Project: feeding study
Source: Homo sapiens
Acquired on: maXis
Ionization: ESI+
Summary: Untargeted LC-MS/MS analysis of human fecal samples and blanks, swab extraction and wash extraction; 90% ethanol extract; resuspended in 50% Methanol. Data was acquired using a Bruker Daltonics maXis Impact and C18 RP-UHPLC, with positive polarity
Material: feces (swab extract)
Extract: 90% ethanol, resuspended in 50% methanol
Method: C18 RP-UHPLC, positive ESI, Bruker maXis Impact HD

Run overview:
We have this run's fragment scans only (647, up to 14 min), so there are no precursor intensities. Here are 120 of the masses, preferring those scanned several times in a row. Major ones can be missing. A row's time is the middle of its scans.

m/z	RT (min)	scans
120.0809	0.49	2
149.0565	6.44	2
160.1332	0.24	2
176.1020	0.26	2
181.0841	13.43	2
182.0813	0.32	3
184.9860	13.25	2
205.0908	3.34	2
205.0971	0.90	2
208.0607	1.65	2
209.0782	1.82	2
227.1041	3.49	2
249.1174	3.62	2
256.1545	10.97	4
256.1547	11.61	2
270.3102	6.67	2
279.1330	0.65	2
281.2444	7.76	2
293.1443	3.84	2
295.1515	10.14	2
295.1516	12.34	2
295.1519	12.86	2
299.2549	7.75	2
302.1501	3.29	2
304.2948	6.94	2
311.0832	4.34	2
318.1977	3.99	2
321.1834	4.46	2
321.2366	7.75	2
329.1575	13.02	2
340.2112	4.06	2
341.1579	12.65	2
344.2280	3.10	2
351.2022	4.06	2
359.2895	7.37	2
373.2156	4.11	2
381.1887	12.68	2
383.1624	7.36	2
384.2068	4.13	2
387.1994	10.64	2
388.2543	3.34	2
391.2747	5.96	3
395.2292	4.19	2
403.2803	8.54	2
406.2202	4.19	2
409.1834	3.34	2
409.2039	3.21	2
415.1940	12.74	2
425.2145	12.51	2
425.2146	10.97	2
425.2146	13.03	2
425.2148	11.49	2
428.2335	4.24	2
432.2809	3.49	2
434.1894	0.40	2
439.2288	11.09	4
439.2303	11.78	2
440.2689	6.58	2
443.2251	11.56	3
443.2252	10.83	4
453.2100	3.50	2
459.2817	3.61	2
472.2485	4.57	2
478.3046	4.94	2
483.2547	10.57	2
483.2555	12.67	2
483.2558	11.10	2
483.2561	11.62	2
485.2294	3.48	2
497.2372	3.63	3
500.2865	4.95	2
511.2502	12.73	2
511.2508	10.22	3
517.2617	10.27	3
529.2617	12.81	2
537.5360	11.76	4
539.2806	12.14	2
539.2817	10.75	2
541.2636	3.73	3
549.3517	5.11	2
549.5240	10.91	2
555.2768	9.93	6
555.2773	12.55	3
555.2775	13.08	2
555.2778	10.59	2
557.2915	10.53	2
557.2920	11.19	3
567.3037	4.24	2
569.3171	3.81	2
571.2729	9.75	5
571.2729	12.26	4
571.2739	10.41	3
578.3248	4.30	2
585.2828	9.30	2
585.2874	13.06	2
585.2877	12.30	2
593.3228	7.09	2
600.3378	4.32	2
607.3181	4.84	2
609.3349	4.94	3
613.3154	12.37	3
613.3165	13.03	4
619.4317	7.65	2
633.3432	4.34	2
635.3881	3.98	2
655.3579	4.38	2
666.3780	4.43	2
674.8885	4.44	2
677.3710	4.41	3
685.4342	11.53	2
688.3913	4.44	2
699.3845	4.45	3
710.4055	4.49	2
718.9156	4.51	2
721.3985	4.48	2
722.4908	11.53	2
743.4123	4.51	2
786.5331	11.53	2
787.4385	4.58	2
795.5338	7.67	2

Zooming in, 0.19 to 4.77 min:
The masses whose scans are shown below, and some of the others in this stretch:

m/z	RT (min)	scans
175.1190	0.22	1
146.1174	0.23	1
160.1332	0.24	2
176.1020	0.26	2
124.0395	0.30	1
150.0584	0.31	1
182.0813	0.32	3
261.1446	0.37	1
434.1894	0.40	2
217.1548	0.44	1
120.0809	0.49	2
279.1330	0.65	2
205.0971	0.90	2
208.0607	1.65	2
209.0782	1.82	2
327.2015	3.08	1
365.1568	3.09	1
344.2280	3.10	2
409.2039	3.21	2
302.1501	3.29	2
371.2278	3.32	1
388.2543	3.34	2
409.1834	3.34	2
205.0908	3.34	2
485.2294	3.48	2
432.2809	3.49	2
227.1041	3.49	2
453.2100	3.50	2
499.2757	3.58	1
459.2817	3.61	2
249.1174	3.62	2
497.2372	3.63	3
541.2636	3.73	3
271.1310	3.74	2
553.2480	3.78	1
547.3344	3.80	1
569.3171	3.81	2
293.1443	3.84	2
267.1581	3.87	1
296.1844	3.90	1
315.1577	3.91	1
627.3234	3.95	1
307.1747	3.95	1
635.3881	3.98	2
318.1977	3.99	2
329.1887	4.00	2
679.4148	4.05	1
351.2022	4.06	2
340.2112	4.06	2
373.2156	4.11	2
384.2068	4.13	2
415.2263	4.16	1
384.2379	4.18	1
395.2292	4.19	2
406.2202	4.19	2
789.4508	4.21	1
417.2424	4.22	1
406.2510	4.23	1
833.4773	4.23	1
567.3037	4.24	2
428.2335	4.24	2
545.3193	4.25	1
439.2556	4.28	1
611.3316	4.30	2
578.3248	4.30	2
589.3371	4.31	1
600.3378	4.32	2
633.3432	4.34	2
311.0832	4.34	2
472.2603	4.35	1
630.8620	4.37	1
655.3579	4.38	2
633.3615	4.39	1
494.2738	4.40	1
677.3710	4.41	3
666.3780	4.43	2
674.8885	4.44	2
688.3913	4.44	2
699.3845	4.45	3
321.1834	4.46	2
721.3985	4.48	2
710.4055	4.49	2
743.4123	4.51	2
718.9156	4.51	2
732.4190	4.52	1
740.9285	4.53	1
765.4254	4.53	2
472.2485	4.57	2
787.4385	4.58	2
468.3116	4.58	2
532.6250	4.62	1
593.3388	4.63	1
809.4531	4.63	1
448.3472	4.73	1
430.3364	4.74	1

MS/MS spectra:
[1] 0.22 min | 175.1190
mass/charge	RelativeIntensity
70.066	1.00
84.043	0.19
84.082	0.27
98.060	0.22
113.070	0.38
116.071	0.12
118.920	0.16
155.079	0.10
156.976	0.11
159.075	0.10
Peaks explained: 116.071 C5H10NO2+, 113.070 C5H9N2O+, 98.060 C5H8NO+, 84.082 C5H10N+, 70.066 C4H8N+. Likely formula C6H14N4O2 ([M+H]+, ion C6H15N4O2+). Confidence 0.75. Likely class: Carboxylic acids and derivatives.
Structure candidates, most likely first:
  Arginine, NC(N)=NCCCC(N)C(=O)O as [M+H]+ (0.07)
  2-amino-5-(carbamoylamino)pentanamide, NC(=O)NCCCC(N)C(N)=O as [M+H]+ (0.06)
  2-amino-5-(cyanoamino)pentanoic acid, N#CNCCCC(N)C(=O)O as [M+NH4]+ (0.04)
  not listed (0.83)

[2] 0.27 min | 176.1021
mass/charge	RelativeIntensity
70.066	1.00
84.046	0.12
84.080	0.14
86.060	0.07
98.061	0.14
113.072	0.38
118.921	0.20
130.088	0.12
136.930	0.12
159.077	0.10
Neutral losses: H3N (ammonia) to 159.077. [M+H]+ of C6H13N3O3. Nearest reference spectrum Citrulline, NC(=O)NCCCC(N)C(=O)O; the fit is partial, so an isomer is as likely.

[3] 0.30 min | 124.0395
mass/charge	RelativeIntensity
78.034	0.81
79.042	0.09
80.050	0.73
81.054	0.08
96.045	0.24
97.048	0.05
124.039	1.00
Likely nicotinic acid, O=C(O)c1cccnc1 (C6H5NO2, [M+H]+). Confidence 0.89.
Structure candidates for C6H5NO2 [M+H]+, most likely first:
  nicotinic acid, O=C(O)c1cccnc1 (0.89)
  not listed (0.11)

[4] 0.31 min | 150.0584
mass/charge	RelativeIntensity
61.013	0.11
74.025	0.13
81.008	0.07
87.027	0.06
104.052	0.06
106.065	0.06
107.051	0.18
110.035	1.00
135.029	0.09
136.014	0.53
Assigned product ions: 104.052 C4H10NS+, 87.027 C4H7S+, 74.025 C2H4NO2+. Ion formula probably C5H12NO2S+. Some main peaks are unassigned, so the spectrum may be mixed.

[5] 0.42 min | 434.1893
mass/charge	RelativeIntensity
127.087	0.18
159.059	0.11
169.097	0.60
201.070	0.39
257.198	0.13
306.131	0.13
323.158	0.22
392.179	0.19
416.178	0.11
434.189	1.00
Fragment formulas: 392.179 C15H30N5O3S2+, 323.158 C12H27N4O2S2+, 306.131 C12H24N3O2S2+, 257.198 C12H25N4O2+, 169.097 C8H13N2O2+, 127.087 C6H11N2O+. Likely formula C17H31N5O4S2 ([M+H]+, ion C17H32N5O4S2+). Confidence 0.85.

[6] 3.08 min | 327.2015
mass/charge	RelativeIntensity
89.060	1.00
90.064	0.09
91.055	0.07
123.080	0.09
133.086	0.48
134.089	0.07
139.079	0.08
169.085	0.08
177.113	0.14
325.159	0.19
Peaks explained: 133.086 C6H13O3+, 89.060 C4H9O2+. Likely heptaethylene glycol, OCCOCCOCCOCCOCCOCCOCCO (C14H30O8, [M+H]+). Confidence 0.90. Likely class: Organooxygen compounds.
Structure candidates for C14H30O8 [M+H]+, most likely first:
  heptaethylene glycol, OCCOCCOCCOCCOCCOCCOCCO (0.90)
  not listed (0.10)

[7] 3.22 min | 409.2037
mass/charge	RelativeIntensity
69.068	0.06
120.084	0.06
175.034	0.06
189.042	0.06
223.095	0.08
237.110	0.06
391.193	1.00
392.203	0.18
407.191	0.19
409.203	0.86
Precursor loses H2O to 391.193. Low-mass fragments fit 69.068 C5H9+.

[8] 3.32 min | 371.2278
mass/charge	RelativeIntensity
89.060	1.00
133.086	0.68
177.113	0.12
Peaks explained: 177.113 C8H17O4+, 133.086 C6H13O3+, 89.060 C4H9O2+. C16H34O9, seen as [M+H]+; assigned to Octaethylene glycol, OCCOCCOCCOCCOCCOCCOCCOCCO. Confidence 0.92. Likely class: Organooxygen compounds.
Structure candidates for C16H34O9 [M+H]+, most likely first:
  Octaethylene glycol, OCCOCCOCCOCCOCCOCCOCCOCCO (0.92)
  not listed (0.08)

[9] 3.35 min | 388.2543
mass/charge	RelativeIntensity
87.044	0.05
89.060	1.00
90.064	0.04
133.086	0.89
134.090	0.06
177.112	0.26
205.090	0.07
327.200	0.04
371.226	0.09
Elutes with scan 8, and together they fit one molecule, C16H34O9, as [M+H]+ there and [M+NH4]+ here. Likely Octaethylene glycol, OCCOCCOCCOCCOCCOCCOCCOCCO (C16H34O9, [M+NH4]+). Confidence 0.88. Likely class: Organooxygen compounds.
Structure candidates for C16H34O9 [M+NH4]+, most likely first:
  Octaethylene glycol, OCCOCCOCCOCCOCCOCCOCCOCCO (0.88)
  not listed (0.12)

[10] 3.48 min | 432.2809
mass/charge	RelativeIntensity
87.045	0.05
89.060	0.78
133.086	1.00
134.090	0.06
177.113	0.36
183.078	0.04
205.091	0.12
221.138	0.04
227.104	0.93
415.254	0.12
Fragments: 133.086 C6H13O3+, 89.060 C4H9O2+. [M+NH4]+ of C18H38O10; best candidate, uncertain: Nonaethylene glycol, OCCOCCOCCOCCOCCOCCOCCOCCOCCO. Confidence 0.68. Likely class: Organooxygen compounds.
Structure candidates for C18H38O10 [M+NH4]+, most likely first:
  Nonaethylene glycol, OCCOCCOCCOCCOCCOCCOCCOCCOCCO (0.68)
  not listed (0.32)

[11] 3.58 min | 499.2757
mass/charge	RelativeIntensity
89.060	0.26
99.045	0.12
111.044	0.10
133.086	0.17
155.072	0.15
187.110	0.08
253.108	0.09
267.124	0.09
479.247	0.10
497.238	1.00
Ion formula probably C22H43O12+. This scan alone may not settle the call.

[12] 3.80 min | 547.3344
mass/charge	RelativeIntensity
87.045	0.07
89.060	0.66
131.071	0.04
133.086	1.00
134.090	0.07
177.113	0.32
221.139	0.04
[M+H]+ of C24H50O13; best candidate, uncertain: dodecaethylene glycol, OCCOCCOCCOCCOCCOCCOCCOCCOCCOCCOCCOCCO. Confidence 0.70.
Structure candidates for C24H50O13 [M+H]+, most likely first:
  dodecaethylene glycol, OCCOCCOCCOCCOCCOCCOCCOCCOCCOCCOCCOCCO (0.70)
  not listed (0.30)

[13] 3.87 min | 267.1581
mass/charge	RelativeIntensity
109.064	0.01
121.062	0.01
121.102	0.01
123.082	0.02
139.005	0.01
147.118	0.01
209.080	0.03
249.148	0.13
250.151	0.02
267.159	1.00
Ion formula probably C15H23O4+. Confidence 0.76.

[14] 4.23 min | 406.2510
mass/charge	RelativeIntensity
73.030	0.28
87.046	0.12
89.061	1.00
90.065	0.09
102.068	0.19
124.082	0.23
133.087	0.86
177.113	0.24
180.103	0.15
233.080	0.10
Low-mass fragments fit 89.061 C4H9O2+, 87.046 C4H7O2+, 73.030 C3H5O2+. Possible markers: 89.061 (polyethylene glycol unit).

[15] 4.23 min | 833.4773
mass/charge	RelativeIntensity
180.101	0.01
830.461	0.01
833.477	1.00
[M+Na]+ of C36H74O19; best candidate, uncertain: OCCOCCOCCOCCOCCOCCOCCOCCOCCOCCOCCOCCOCCOCCOCCOCCOCCOCCO. This ion alone may not settle the call. Confidence 0.53.

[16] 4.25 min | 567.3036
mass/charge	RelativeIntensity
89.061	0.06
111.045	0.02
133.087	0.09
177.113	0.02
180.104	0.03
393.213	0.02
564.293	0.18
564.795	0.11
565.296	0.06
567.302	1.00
Low-mass fragments fit 89.061 C4H9O2+. Possible markers: 89.061 (polyethylene glycol unit).

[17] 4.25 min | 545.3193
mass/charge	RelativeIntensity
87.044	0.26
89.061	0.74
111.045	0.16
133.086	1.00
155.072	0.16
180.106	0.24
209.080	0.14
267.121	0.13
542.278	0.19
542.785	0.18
Low-mass fragments fit 89.061 C4H9O2+, 87.044 C4H7O2+. Possible markers: 89.061 (polyethylene glycol unit).

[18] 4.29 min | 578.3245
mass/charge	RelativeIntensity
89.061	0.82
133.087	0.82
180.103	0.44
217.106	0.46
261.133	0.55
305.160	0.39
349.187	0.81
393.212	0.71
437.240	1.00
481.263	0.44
Low-mass fragments fit 89.061 C4H9O2+. Possible markers: 89.061 (polyethylene glycol unit).

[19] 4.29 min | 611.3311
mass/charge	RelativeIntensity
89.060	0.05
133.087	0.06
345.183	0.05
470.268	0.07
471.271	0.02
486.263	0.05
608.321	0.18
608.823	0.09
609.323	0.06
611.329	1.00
Low-mass fragments fit 89.060 C4H9O2+. Possible markers: 89.060 (polyethylene glycol unit).

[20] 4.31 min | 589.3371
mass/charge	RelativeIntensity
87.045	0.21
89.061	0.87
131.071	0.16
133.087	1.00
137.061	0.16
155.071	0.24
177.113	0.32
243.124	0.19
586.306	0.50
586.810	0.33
Ion formula probably C29H45N6O7+. This spectrum alone may not be enough to confirm it. Confidence 0.54.

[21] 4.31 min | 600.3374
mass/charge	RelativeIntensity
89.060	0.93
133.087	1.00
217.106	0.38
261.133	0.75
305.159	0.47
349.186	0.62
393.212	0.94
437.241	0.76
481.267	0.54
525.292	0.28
Formula candidates: C30H50NO11+ 0.30. Low-mass fragments fit 89.060 C4H9O2+. Possible markers: 89.060 (polyethylene glycol unit).

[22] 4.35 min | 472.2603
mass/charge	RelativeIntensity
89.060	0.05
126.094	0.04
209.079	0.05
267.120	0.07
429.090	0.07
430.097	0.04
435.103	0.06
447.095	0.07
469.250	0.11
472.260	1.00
Low-mass fragments fit 89.060 C4H9O2+. Possible markers: 89.060 (polyethylene glycol unit).

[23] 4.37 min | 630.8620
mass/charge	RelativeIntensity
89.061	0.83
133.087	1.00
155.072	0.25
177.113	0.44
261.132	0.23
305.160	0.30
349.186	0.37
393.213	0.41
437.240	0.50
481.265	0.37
Low-mass fragments fit 89.061 C4H9O2+. Possible markers: 89.061 (polyethylene glycol unit).

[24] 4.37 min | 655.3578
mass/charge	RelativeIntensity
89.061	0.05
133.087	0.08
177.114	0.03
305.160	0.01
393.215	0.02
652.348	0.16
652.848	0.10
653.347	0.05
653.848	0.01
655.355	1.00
Low-mass fragments fit 89.061 C4H9O2+. Possible markers: 89.061 (polyethylene glycol unit).

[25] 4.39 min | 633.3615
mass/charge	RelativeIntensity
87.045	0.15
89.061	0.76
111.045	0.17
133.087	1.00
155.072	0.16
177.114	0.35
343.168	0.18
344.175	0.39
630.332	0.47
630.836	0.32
Low-mass fragments fit 89.061 C4H9O2+, 87.045 C4H7O2+. Possible markers: 89.061 (polyethylene glycol unit).

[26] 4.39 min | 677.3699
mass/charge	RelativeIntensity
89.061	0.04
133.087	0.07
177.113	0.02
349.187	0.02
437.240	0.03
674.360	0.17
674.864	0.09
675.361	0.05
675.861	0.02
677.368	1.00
Low-mass fragments fit 89.061 C4H9O2+. Possible markers: 89.061 (polyethylene glycol unit).

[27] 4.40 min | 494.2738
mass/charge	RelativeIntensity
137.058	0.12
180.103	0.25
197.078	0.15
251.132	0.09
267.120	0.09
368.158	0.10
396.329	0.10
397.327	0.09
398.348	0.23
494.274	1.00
Unassigned.

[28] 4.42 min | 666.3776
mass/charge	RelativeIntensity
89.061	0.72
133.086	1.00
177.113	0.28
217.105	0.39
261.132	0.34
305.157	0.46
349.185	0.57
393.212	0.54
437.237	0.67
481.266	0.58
Formula candidates: C35H57NO9P+ 0.10. Low-mass fragments fit 89.061 C4H9O2+. Possible markers: 89.061 (polyethylene glycol unit).

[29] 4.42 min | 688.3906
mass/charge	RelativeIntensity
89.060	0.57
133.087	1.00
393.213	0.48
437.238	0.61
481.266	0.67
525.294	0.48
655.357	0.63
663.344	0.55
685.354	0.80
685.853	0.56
Low-mass fragments fit 89.060 C4H9O2+. Possible markers: 89.060 (polyethylene glycol unit).

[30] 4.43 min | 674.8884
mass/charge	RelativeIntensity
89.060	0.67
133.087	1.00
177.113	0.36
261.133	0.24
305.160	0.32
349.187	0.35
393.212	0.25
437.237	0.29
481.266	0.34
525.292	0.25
Low-mass fragments fit 89.060 C4H9O2+. Possible markers: 89.060 (polyethylene glycol unit).

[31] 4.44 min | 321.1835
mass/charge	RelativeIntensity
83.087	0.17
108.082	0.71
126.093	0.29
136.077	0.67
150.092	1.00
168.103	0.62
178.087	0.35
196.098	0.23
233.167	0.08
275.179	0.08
Likely formula C17H24N2O4 ([M+H]+, ion C17H25N2O4+). This scan alone may not settle the call. Confidence 0.81.

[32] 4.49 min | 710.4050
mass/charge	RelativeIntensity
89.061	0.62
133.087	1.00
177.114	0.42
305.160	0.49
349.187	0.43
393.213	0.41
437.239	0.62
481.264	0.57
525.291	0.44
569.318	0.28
Low-mass fragments fit 89.061 C4H9O2+. Possible markers: 89.061 (polyethylene glycol unit).

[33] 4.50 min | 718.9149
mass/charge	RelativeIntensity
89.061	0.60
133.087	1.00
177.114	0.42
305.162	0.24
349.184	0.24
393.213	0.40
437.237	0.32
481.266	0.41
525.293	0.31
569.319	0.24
Low-mass fragments fit 89.061 C4H9O2+. Possible markers: 89.061 (polyethylene glycol unit).

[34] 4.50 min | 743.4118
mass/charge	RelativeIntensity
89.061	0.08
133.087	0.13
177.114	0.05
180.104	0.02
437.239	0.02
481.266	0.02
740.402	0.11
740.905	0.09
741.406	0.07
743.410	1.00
Low-mass fragments fit 89.061 C4H9O2+. Possible markers: 89.061 (polyethylene glycol unit).

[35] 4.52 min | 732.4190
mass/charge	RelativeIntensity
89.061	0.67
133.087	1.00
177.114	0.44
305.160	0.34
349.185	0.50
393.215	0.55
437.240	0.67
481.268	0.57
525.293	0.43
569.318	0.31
Formula candidates: C33H66NO14S+ 0.08. Low-mass fragments fit 89.061 C4H9O2+. Possible markers: 89.061 (polyethylene glycol unit).

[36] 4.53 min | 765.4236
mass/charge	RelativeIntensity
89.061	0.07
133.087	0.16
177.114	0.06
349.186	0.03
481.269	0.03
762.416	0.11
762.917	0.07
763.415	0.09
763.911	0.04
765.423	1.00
Low-mass fragments fit 89.061 C4H9O2+. Possible markers: 89.061 (polyethylene glycol unit).

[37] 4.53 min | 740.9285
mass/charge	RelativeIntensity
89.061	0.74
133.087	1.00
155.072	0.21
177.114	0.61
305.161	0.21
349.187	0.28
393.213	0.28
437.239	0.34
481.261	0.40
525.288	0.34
Low-mass fragments fit 89.061 C4H9O2+. Possible markers: 89.061 (polyethylene glycol unit).

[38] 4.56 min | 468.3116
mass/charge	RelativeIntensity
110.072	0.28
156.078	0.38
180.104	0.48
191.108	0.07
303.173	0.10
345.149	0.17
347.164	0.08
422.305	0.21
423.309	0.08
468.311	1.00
Ion formula probably C24H42N3O6+. Confidence 0.77.

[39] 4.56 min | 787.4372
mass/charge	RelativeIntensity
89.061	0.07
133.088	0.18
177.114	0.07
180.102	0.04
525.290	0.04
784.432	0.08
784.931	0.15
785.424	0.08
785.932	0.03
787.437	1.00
Low-mass fragments fit 89.061 C4H9O2+. Possible markers: 89.061 (polyethylene glycol unit).

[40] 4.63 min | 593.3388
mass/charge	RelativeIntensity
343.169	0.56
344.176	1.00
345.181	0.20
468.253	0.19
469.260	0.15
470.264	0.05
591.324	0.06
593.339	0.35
Likely formula C33H44N4O6 ([M+H]+, ion C33H45N4O6+). Confidence 0.88. Likely class: Tetrapyrroles and derivatives.
Structure candidates for C33H44N4O6 [M+H]+, most likely first:
  CCC1=C(C)C(=O)NC1CC1=NC(=Cc2[nH]c(CC3NC(=O)C(CC)C3C)c(C)c2CCC(=O)O)C(CCC(=O)O)=C1C (in silico) (0.12)
  CCC=C(C)C(Cc1[nH]c(C=C2N=C(CC3NC(=O)C(C)=C3CC)C(C)=C2CCC(=O)O)c(CCC(=O)O)c1C)NC=O (0.04)
  not listed (0.84)

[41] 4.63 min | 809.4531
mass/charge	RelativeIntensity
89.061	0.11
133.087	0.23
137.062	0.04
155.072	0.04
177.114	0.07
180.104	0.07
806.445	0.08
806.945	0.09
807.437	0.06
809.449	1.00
Low-mass fragments fit 89.061 C4H9O2+. Possible markers: 89.061 (polyethylene glycol unit).

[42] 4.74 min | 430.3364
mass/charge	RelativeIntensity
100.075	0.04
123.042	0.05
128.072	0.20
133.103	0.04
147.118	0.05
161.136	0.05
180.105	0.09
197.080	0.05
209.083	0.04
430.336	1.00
Ion formula probably C27H44NO3+. This scan alone may not settle the call.

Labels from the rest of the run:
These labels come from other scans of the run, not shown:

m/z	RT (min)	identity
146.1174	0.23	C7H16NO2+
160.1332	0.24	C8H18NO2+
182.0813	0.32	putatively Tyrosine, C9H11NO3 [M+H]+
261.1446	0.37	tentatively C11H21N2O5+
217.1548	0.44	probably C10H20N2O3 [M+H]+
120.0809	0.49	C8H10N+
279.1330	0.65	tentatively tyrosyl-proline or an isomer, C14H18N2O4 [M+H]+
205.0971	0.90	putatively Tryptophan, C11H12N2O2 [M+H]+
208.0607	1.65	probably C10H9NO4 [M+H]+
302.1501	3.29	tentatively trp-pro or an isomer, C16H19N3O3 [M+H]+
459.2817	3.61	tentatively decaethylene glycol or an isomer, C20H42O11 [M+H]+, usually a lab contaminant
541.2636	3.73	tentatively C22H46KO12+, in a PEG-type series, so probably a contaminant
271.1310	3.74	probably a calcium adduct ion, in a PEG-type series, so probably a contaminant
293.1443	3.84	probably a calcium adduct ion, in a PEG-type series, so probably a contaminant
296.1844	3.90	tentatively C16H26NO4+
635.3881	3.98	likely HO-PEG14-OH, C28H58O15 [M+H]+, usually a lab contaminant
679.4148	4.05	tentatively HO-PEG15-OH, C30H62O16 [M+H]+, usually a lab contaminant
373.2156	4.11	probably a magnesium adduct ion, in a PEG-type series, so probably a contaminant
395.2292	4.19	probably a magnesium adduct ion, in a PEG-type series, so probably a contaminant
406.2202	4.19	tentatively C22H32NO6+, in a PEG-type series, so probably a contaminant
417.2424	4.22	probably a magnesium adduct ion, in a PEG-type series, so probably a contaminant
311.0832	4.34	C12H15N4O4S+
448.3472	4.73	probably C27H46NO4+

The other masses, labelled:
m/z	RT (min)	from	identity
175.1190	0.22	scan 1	probably C6H14N4O2 [M+H]+
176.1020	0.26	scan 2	tentatively Citrulline or an isomer, C6H13N3O3 [M+H]+
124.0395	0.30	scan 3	likely nicotinic acid, C6H5NO2 [M+H]+
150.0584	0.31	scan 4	tentatively C5H12NO2S+ (the spectrum may be mixed)
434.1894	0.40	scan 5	probably C17H31N5O4S2 [M+H]+
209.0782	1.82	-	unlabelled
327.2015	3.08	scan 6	likely heptaethylene glycol, C14H30O8 [M+H]+, usually a lab contaminant
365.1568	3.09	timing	probably [M+K]+ of the molecule that gives 327.2015 (likely heptaethylene glycol), usually a lab contaminant
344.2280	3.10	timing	probably [M+NH4]+ of the molecule that gives 327.2015 (likely heptaethylene glycol), usually a lab contaminant
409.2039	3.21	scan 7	unlabelled
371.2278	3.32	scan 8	Octaethylene glycol, C16H34O9 [M+H]+, usually a lab contaminant
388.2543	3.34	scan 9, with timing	probably [M+NH4]+ of the molecule that gives 371.2278 (Octaethylene glycol), usually a lab contaminant
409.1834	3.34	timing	probably [M+K]+ of the molecule that gives 371.2278 (Octaethylene glycol), usually a lab contaminant
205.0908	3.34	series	probably a PEG-type polymer or detergent, one of a series with steps of C2H4O
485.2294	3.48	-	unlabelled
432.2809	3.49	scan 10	tentatively Nonaethylene glycol, C18H38O10 [M+NH4]+, usually a lab contaminant
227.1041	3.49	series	probably a PEG-type polymer or detergent, one of a series with steps of C2H4O
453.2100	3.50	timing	probably [M+K]+ of the molecule that gives 432.2809 (tentatively Nonaethylene glycol), usually a lab contaminant
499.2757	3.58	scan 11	tentatively C22H43O12+
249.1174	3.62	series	probably a PEG-type polymer or detergent, one of a series with steps of C2H4O
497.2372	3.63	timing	probably [M+K]+ of the molecule that gives 459.2817 (tentatively decaethylene glycol or an isomer), usually a lab contaminant
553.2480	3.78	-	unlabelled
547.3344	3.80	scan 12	tentatively dodecaethylene glycol, C24H50O13 [M+H]+, usually a lab contaminant
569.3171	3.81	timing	probably [M+Na]+ of the molecule that gives 547.3344 (tentatively dodecaethylene glycol), usually a lab contaminant
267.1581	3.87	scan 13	tentatively C15H23O4+
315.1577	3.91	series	probably a PEG-type polymer or detergent, one of a series with steps of C2H4O
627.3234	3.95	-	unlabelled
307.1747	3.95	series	probably a PEG-type polymer or detergent, one of a series with steps of C2H4O
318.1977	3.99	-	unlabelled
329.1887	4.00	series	probably a PEG-type polymer or detergent, one of a series with steps of C2H4O
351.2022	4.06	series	probably a PEG-type polymer or detergent, one of a series with steps of C2H4O
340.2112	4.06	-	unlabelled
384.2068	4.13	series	probably a PEG-type polymer or detergent, one of a series with steps of C2H4O
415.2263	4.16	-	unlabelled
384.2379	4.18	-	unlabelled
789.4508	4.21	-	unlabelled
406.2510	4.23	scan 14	unlabelled
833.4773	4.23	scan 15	tentatively OCCOCCOCCOCCOCCOCCOCCOCCOCCOCCOCCOCCOCCOCCOCCOCCOCCOCCO, C36H74O19 [M+Na]+, usually a lab contaminant
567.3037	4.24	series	probably a PEG-type polymer or detergent, one of a series with steps of C2H4O
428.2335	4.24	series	probably a PEG-type polymer or detergent, one of a series with steps of C2H4O
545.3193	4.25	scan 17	unlabelled
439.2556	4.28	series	probably a PEG-type polymer or detergent, one of a series with steps of C2H4O
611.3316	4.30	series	probably a PEG-type polymer or detergent, one of a series with steps of C2H4O
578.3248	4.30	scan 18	unlabelled
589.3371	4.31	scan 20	tentatively C29H45N6O7+
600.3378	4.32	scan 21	unlabelled
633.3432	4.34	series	probably a PEG-type polymer or detergent, one of a series with steps of C2H4O
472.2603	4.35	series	probably a PEG-type polymer or detergent, one of a series with steps of C2H4O
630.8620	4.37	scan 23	unlabelled
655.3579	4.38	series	probably a PEG-type polymer or detergent, one of a series with steps of C2H4O
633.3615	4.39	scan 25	unlabelled
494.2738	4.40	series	probably a PEG-type polymer or detergent, one of a series with steps of C2H4O
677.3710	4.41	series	probably a PEG-type polymer or detergent, one of a series with steps of C2H4O
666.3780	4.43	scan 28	unlabelled
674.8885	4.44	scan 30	unlabelled
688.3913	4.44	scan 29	unlabelled
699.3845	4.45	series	probably a PEG-type polymer or detergent, one of a series with steps of C2H4O
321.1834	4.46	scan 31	probably C17H24N2O4 [M+H]+
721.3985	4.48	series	probably a PEG-type polymer or detergent, one of a series with steps of C2H4O
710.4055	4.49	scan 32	unlabelled
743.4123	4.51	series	probably a PEG-type polymer or detergent, one of a series with steps of C2H4O
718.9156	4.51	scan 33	unlabelled
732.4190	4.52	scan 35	unlabelled
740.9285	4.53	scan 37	unlabelled
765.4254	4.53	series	probably a PEG-type polymer or detergent, one of a series with steps of C2H4O
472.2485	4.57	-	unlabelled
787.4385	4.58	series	probably a PEG-type polymer or detergent, one of a series with steps of C2H4O
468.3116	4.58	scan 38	tentatively C24H42N3O6+
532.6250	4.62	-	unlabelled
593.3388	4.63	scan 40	probably C33H44N4O6 [M+H]+
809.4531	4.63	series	probably a PEG-type polymer or detergent, one of a series with steps of C2H4O
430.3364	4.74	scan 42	tentatively C27H44NO3+

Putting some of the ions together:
- At 3.08 min, 3 masses probably come from one molecule, likely heptaethylene glycol (C14H30O8), usually a lab contaminant: 327.2015 [M+H]+, 344.2280 [M+NH4]+ and 365.1568 [M+K]+.
- At 3.32 min, 3 masses probably come from one molecule, Octaethylene glycol (C16H34O9), usually a lab contaminant: 371.2278 [M+H]+, 388.2543 [M+NH4]+ and 409.1834 [M+K]+.
- At 3.49 min, 2 masses probably come from one molecule, tentatively Nonaethylene glycol (C18H38O10), usually a lab contaminant: 432.2809 [M+NH4]+ and 453.2100 [M+K]+.
- At 3.61 min, 2 masses probably come from one molecule, tentatively decaethylene glycol or an isomer (C20H42O11), usually a lab contaminant: 459.2817 [M+H]+ and 497.2372 [M+K]+.
- At 3.80 min, 2 masses probably come from one molecule, tentatively dodecaethylene glycol (C24H50O13), usually a lab contaminant: 547.3344 [M+H]+ and 569.3171 [M+Na]+.